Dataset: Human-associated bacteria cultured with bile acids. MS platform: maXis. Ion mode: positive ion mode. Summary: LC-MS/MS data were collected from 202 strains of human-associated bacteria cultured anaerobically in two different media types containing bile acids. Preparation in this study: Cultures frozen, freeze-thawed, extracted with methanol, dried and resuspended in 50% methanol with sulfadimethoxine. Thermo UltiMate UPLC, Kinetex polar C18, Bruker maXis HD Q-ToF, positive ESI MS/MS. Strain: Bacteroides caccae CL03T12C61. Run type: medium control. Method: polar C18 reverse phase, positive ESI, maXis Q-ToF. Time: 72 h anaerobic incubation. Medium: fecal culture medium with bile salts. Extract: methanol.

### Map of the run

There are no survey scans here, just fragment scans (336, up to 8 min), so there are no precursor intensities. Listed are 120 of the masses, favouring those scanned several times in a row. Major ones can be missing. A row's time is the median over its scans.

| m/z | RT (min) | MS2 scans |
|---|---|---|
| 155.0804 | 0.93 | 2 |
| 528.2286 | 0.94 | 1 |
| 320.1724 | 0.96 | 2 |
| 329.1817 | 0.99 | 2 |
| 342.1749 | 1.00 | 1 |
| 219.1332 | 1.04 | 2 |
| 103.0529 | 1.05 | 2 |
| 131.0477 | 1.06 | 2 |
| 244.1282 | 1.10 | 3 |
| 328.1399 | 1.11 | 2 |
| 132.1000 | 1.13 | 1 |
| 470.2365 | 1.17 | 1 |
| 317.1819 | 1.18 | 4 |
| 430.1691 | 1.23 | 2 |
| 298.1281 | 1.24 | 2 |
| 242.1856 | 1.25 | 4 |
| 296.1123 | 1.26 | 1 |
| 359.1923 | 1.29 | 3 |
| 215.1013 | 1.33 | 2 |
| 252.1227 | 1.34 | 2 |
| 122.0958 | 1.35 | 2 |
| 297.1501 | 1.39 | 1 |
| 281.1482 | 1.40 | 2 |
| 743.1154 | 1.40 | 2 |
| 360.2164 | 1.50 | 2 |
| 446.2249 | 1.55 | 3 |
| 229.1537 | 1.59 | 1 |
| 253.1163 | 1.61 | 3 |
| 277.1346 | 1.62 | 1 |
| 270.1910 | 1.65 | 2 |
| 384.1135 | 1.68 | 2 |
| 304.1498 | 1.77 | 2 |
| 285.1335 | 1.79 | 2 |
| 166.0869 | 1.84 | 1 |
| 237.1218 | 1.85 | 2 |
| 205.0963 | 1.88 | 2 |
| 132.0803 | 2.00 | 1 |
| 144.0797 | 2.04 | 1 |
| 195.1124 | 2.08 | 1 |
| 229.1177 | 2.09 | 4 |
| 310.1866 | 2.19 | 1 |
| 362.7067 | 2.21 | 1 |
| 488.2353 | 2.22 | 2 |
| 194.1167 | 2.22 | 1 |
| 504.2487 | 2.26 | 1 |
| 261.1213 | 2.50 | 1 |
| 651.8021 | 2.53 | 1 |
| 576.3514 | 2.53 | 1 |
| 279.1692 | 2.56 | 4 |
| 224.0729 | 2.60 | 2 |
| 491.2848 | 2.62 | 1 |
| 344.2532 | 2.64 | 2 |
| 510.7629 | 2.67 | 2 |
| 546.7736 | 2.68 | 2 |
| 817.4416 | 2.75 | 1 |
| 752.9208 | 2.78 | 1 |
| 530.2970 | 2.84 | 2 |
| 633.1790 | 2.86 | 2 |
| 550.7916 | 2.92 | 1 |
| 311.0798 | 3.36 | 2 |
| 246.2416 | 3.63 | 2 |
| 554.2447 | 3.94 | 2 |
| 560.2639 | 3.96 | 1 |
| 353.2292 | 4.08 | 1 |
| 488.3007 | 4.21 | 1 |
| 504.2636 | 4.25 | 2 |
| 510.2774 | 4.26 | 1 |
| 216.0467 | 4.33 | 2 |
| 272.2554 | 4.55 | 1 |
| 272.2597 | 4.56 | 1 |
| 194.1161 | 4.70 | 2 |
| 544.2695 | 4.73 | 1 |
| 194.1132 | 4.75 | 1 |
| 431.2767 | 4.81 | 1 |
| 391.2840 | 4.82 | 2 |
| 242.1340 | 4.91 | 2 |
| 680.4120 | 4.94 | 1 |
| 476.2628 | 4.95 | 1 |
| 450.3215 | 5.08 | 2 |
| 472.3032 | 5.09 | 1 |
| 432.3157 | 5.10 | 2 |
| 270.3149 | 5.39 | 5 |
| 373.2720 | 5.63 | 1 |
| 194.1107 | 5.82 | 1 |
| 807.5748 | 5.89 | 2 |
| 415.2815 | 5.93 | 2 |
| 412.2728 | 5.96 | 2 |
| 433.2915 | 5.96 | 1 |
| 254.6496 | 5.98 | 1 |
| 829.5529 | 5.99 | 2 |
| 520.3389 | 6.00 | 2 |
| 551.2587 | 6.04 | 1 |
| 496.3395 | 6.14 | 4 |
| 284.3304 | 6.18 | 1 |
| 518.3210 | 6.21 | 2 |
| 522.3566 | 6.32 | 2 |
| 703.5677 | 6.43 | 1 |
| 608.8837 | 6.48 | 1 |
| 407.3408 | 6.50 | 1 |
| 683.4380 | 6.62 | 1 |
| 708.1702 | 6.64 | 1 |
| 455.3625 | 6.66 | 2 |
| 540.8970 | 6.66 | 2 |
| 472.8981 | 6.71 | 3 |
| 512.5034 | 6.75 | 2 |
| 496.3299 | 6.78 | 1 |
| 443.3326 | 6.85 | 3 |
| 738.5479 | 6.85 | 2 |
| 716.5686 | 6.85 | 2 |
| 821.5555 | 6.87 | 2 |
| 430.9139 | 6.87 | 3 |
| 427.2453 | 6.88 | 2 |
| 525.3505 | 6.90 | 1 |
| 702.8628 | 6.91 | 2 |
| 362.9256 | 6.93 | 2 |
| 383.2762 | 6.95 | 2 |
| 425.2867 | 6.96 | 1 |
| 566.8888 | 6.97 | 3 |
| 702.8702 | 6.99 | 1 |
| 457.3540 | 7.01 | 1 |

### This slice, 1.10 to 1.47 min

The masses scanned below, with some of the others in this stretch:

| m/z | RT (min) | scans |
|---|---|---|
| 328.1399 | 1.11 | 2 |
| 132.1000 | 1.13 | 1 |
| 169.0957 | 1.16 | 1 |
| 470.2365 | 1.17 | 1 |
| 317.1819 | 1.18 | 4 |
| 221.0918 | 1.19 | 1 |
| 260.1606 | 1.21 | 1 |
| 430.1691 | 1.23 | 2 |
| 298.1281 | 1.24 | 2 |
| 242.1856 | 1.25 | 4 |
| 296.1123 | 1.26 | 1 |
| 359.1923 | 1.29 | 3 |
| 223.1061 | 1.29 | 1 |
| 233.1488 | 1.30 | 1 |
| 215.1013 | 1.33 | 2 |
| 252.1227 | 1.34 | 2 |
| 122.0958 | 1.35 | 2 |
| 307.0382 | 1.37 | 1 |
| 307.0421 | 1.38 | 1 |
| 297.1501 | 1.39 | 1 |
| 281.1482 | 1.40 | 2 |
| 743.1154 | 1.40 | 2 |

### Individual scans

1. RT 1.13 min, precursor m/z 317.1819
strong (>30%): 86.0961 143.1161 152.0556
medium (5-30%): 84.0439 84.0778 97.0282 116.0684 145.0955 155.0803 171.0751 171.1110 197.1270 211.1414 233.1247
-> Composition C13H25N4O5+; not identified further. A better scan would help confirm this.

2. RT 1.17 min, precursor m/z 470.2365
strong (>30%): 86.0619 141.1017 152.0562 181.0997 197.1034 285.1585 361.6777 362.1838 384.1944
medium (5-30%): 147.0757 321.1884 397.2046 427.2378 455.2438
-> Low-mass fragments fit 147.0757 C5H11N2O3+.

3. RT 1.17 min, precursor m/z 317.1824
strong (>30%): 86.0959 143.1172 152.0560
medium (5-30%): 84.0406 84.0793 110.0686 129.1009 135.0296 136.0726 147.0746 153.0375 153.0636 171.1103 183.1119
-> C13H25N4O5+; most likely C13H24N4O5 as [M+H]+. No structure assigned. A better scan would help confirm this. (p = 0.85).
Peak formulas, by exact mass:
  86.0959 = C5H12N+
  143.1172 = C7H15N2O+
  152.0560 = C4H10NO5+
  183.1119 = C9H15N2O2+
Possible structures for C13H24N4O5 [M+H]+ (probability):
  Gly-Leu-Gln, CC(C)CC(NC(=O)CN)C(=O)NC(CCC(N)=O)C(=O)O, p=14%
  Gly-Ile-Gln, CCC(C)C(NC(=O)CN)C(=O)NC(CCC(N)=O)C(=O)O, p=10%
  none of these, p=76%

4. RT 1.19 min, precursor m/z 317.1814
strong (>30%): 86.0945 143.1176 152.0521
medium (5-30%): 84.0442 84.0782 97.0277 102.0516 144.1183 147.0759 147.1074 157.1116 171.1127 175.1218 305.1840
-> Composition C13H25N4O5+; not identified further. A better scan would help confirm this.

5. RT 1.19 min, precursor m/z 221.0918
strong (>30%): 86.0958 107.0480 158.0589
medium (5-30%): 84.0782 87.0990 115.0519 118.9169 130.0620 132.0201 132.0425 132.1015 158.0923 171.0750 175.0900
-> Best ion formula, uncertain: C11H13N2O3+.

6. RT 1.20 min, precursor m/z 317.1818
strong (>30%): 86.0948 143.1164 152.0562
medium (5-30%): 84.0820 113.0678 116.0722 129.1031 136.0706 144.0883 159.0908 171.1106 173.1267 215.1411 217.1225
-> Composition C13H25N4O5+; not identified further. A better scan would help confirm this.

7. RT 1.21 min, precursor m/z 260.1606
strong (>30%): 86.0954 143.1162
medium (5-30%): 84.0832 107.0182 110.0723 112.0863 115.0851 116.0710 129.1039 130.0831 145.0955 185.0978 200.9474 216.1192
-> Composition C11H22N3O4+; not identified further. A better scan would help confirm this.

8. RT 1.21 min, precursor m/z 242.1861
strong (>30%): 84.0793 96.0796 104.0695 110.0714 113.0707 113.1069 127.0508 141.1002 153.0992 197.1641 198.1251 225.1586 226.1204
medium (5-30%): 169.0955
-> Best ion formula, uncertain: C12H24N3O2+. A better scan would help confirm this.

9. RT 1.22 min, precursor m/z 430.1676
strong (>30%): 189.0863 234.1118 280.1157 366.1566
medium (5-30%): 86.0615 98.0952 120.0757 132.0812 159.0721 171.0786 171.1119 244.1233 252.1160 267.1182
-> Low-mass fragments fit 132.0812 C9H10N+.

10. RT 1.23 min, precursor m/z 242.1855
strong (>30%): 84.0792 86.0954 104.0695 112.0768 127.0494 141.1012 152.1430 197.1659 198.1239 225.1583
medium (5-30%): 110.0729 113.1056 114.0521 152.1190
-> Best ion formula, uncertain: C12H24N3O2+. A better scan would help confirm this.

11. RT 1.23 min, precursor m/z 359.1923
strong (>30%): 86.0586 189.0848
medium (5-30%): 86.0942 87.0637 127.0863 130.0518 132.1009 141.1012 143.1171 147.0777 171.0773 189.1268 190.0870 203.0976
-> C15H27N4O6+; most likely C15H26N4O6 as [M+H]+. No structure assigned.

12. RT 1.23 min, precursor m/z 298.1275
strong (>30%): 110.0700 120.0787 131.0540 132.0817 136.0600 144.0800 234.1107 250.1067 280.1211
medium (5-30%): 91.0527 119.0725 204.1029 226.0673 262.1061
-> C14H20NO6+; most likely C14H19NO6 as [M+H]+. No structure assigned. (p = 0.89).
Peak formulas, by exact mass:
  119.0725 = C8H9N+•
  132.0817 = C9H10N+
  136.0600 = C4H10NO4+
  144.0800 = C10H10N+
  204.1029 = C12H14NO2+ loss of C2H6O4
  250.1067 = C13H16NO4+ loss of CH4O2
  262.1061 = C14H16NO4+ loss of 2 H2O
Possible structures for C14H19NO6 [M+H]+ (probability):
  O=C(O)C(Cc1ccccc1)NCC(=O)C(O)C(O)CO, p=21%
  O=C(O)C(Cc1ccccc1)NCC1(O)OCC(O)C1O, p=10%
  O=CC(NC(Cc1ccccc1)C(=O)O)C(O)C(O)CO (in silico), p=3%
  none of these, p=66%

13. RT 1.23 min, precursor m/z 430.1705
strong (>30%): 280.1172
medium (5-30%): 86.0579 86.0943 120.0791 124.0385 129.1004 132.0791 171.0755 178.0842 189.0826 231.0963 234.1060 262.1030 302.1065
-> C19H28NO10+; most likely C19H27NO10 as [M+H]+. No structure assigned. A better scan would help confirm this. (p = 0.91).
Peak formulas, by exact mass:
  124.0385 = C6H6NO2+
  280.1172 = C14H18NO5+
  302.1065 = C9H20NO10+

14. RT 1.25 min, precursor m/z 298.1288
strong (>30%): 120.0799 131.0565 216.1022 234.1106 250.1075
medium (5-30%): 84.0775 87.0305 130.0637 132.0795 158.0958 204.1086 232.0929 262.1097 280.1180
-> C14H20NO6+; most likely C14H19NO6 as [M+H]+. No structure assigned. (p = 0.89).
Peak formulas, by exact mass:
  120.0799 = C8H10N+
  158.0958 = C11H12N+
  216.1022 = C13H14NO2+
  250.1075 = C13H16NO4+ loss of CH4O2
  280.1180 = C14H18NO5+ loss of H2O
Possible structures for C14H19NO6 [M+H]+ (probability):
  O=C(O)C(Cc1ccccc1)NCC(=O)C(O)C(O)CO, p=22%
  O=C(O)C(Cc1ccccc1)NCC1(O)OCC(O)C1O, p=10%
  O=CC(NC(Cc1ccccc1)C(=O)O)C(O)C(O)CO (in silico), p=3%
  none of these, p=65%

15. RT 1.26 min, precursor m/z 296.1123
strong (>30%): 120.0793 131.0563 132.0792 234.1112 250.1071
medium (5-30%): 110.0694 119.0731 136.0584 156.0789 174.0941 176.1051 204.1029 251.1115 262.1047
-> Composition C14H18NO6+; not identified further. A better scan would help confirm this.

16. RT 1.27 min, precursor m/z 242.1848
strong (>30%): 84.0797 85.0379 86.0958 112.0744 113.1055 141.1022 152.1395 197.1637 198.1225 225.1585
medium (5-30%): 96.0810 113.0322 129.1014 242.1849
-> Best ion formula, uncertain: C12H24N3O2+. A better scan would help confirm this. (p = 0.88).
Peak formulas, by exact mass:
  86.0958 = C5H12N+
  96.0810 = C6H10N+
  129.1014 = C6H13N2O+
  141.1022 = C7H13N2O+
  197.1637 = C11H21N2O+ loss of CH3NO
  198.1225 = C9H16N3O2+ loss of C3H8
  225.1585 = C12H21N2O2+ loss of NH3
  242.1849 = C12H24N3O2+ (precursor)
Possible structures for C12H23N3O2 [M+H]+ (probability):
  3-(4-aminobutyl)-6-(2-methylpropyl)piperazine-2,5-dione, CC(C)CC1NC(=O)C(CCCCN)NC1=O, p=12%
  none of these, p=88%

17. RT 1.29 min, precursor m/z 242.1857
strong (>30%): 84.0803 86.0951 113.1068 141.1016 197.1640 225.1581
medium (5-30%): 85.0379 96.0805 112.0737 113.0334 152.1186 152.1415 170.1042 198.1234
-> C12H24N3O2+; most likely C12H23N3O2 as [M+H]+. No structure assigned. (p = 0.84). Likely class: Carboxylic acids and derivatives.
Peak formulas, by exact mass:
  84.0803 = C5H10N+
  96.0805 = C6H10N+
  113.1068 = C6H13N2+
  141.1016 = C7H13N2O+
  152.1186 = C8H14N3+ loss of C4H10O2
  197.1640 = C11H21N2O+ loss of CH3NO
  198.1234 = C9H16N3O2+ loss of C3H8
Possible structures for C12H23N3O2 [M+H]+ (probability):
  3-(4-aminobutyl)-6-(2-methylpropyl)piperazine-2,5-dione, CC(C)CC1NC(=O)C(CCCCN)NC1=O, p=27%
  3-(4-aminobutyl)-6-[(2S)-butan-2-yl]piperazine-2,5-dione, CCC(C)C1NC(=O)C(CCCCN)NC1=O (in silico), p=8%
  none of these, p=65%

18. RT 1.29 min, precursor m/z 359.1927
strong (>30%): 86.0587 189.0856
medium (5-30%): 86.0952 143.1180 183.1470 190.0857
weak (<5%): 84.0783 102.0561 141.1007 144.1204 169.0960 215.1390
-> Best ion formula, uncertain: C15H27N4O6+. A better scan would help confirm this.

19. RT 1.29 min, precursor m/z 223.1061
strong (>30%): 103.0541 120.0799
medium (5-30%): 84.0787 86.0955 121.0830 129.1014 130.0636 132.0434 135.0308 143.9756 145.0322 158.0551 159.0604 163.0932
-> Losses from the precursor: C3H9NO2 to 132.0434. Low-mass fragments fit 120.0799 C8H10N+, 103.0541 C8H7+, 86.0955 C5H12N+. Often a marker: 120.0799 (phenylalanine immonium); isomers are possible.

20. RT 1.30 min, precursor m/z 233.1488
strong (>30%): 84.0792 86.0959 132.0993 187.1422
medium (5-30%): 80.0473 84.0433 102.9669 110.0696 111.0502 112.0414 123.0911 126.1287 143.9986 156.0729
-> Composition C10H21N2O4+; not identified further.

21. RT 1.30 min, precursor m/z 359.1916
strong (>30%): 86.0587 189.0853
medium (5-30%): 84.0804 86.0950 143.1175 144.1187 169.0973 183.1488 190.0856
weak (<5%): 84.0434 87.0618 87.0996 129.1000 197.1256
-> C15H27N4O6+; most likely C15H26N4O6 as [M+H]+. No structure assigned.

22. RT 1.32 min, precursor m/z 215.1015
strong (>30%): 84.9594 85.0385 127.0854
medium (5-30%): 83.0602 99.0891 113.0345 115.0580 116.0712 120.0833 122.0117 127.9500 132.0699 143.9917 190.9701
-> Composition C9H15N2O4+; not identified further. A better scan would help confirm this.

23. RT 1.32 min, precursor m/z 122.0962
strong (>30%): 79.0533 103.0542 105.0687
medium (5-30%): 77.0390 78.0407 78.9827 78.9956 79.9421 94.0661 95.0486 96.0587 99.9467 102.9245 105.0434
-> Best ion formula, uncertain: C8H12N+. A better scan would help confirm this.

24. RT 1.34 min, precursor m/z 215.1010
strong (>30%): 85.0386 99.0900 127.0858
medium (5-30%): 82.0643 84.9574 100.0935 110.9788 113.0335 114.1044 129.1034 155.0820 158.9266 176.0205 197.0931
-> Low-mass fragments fit 82.0643 C5H8N+.

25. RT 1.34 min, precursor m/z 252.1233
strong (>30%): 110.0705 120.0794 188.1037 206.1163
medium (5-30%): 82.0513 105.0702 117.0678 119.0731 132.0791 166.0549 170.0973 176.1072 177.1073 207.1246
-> Best ion formula, uncertain: C13H18NO4+. A better scan would help confirm this.

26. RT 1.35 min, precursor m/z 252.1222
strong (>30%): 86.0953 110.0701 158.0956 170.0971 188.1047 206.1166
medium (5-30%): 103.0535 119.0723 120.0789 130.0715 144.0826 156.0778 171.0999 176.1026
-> Best ion formula, uncertain: C13H18NO4+.

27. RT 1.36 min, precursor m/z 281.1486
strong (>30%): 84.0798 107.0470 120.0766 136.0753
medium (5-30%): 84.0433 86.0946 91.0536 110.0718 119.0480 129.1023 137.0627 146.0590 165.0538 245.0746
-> C14H21N2O4+; most likely C14H20N2O4 as [M+H]+. No structure assigned. (p = 0.71).
Peak formulas, by exact mass:
  84.0798 = C5H10N+
  91.0536 = C7H7+
  129.1023 = C6H13N2O+
  136.0753 = C8H10NO+
  165.0538 = C9H9O3+

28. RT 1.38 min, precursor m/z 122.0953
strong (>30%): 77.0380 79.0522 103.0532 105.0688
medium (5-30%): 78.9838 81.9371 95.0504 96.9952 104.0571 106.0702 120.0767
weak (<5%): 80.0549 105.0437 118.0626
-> Losses from the precursor: NH3 to 105.0688, C2H7N to 77.0380. Low-mass fragments fit 77.0380 C6H5+.

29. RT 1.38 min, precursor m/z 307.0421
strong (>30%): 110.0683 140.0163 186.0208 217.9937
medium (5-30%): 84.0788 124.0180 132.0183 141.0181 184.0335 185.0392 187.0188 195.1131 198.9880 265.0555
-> C10H15N2O5S2+; most likely C10H14N2O5S2 as [M+H]+. No structure assigned. A better scan would help confirm this. (p = 0.70).
Peak formulas, by exact mass:
  140.0163 = C6H6NOS+
  186.0208 = C7H8NO3S+
  195.1131 = C10H15N2O2+
  198.9880 = C8H7O2S2+
  217.9937 = C7H8NO3S2+ loss of C3H7NO2

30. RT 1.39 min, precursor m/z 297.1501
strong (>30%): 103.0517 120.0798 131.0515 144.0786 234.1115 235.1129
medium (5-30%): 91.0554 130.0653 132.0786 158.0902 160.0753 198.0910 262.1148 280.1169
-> Not annotated.

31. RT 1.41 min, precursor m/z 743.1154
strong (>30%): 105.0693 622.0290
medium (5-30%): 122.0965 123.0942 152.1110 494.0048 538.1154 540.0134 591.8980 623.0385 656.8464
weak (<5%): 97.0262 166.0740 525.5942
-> Low-mass fragments fit 122.0965 C8H12N+, 105.0693 C8H9+.

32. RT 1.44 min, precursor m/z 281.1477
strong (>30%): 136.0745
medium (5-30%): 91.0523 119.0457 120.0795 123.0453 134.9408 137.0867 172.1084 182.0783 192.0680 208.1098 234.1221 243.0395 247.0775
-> Composition C14H21N2O4+; not identified further. A better scan would help confirm this.

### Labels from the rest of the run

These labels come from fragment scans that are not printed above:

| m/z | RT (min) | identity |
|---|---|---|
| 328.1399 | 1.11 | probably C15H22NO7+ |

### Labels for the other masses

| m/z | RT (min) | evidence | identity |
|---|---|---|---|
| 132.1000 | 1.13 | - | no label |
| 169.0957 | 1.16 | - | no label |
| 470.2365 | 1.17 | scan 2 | no label |
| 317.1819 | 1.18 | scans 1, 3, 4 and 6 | probably C13H24N4O5 [M+H]+ |
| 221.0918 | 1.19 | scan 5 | tentatively C11H13N2O3+ |
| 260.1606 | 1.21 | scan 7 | probably C11H22N3O4+ |
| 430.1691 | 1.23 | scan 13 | probably C19H27NO10 [M+H]+ |
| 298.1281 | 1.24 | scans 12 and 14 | probably C14H19NO6 [M+H]+ |
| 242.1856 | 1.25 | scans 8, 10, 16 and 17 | probably C12H23N3O2 [M+H]+ |
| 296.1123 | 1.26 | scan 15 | probably C14H18NO6+ |
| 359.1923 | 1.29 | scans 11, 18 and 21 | probably C15H26N4O6 [M+H]+ |
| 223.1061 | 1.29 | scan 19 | no label |
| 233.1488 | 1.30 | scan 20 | probably C10H21N2O4+ |
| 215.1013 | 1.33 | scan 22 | probably C9H15N2O4+ |
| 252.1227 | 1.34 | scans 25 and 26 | tentatively C13H18NO4+ |
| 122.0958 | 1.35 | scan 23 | tentatively C8H12N+ |
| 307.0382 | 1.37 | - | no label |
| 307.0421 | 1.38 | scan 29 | probably C10H14N2O5S2 [M+H]+ |
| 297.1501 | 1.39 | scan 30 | no label |
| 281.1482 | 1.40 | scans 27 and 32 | probably C14H20N2O4 [M+H]+ |
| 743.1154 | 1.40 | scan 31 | no label |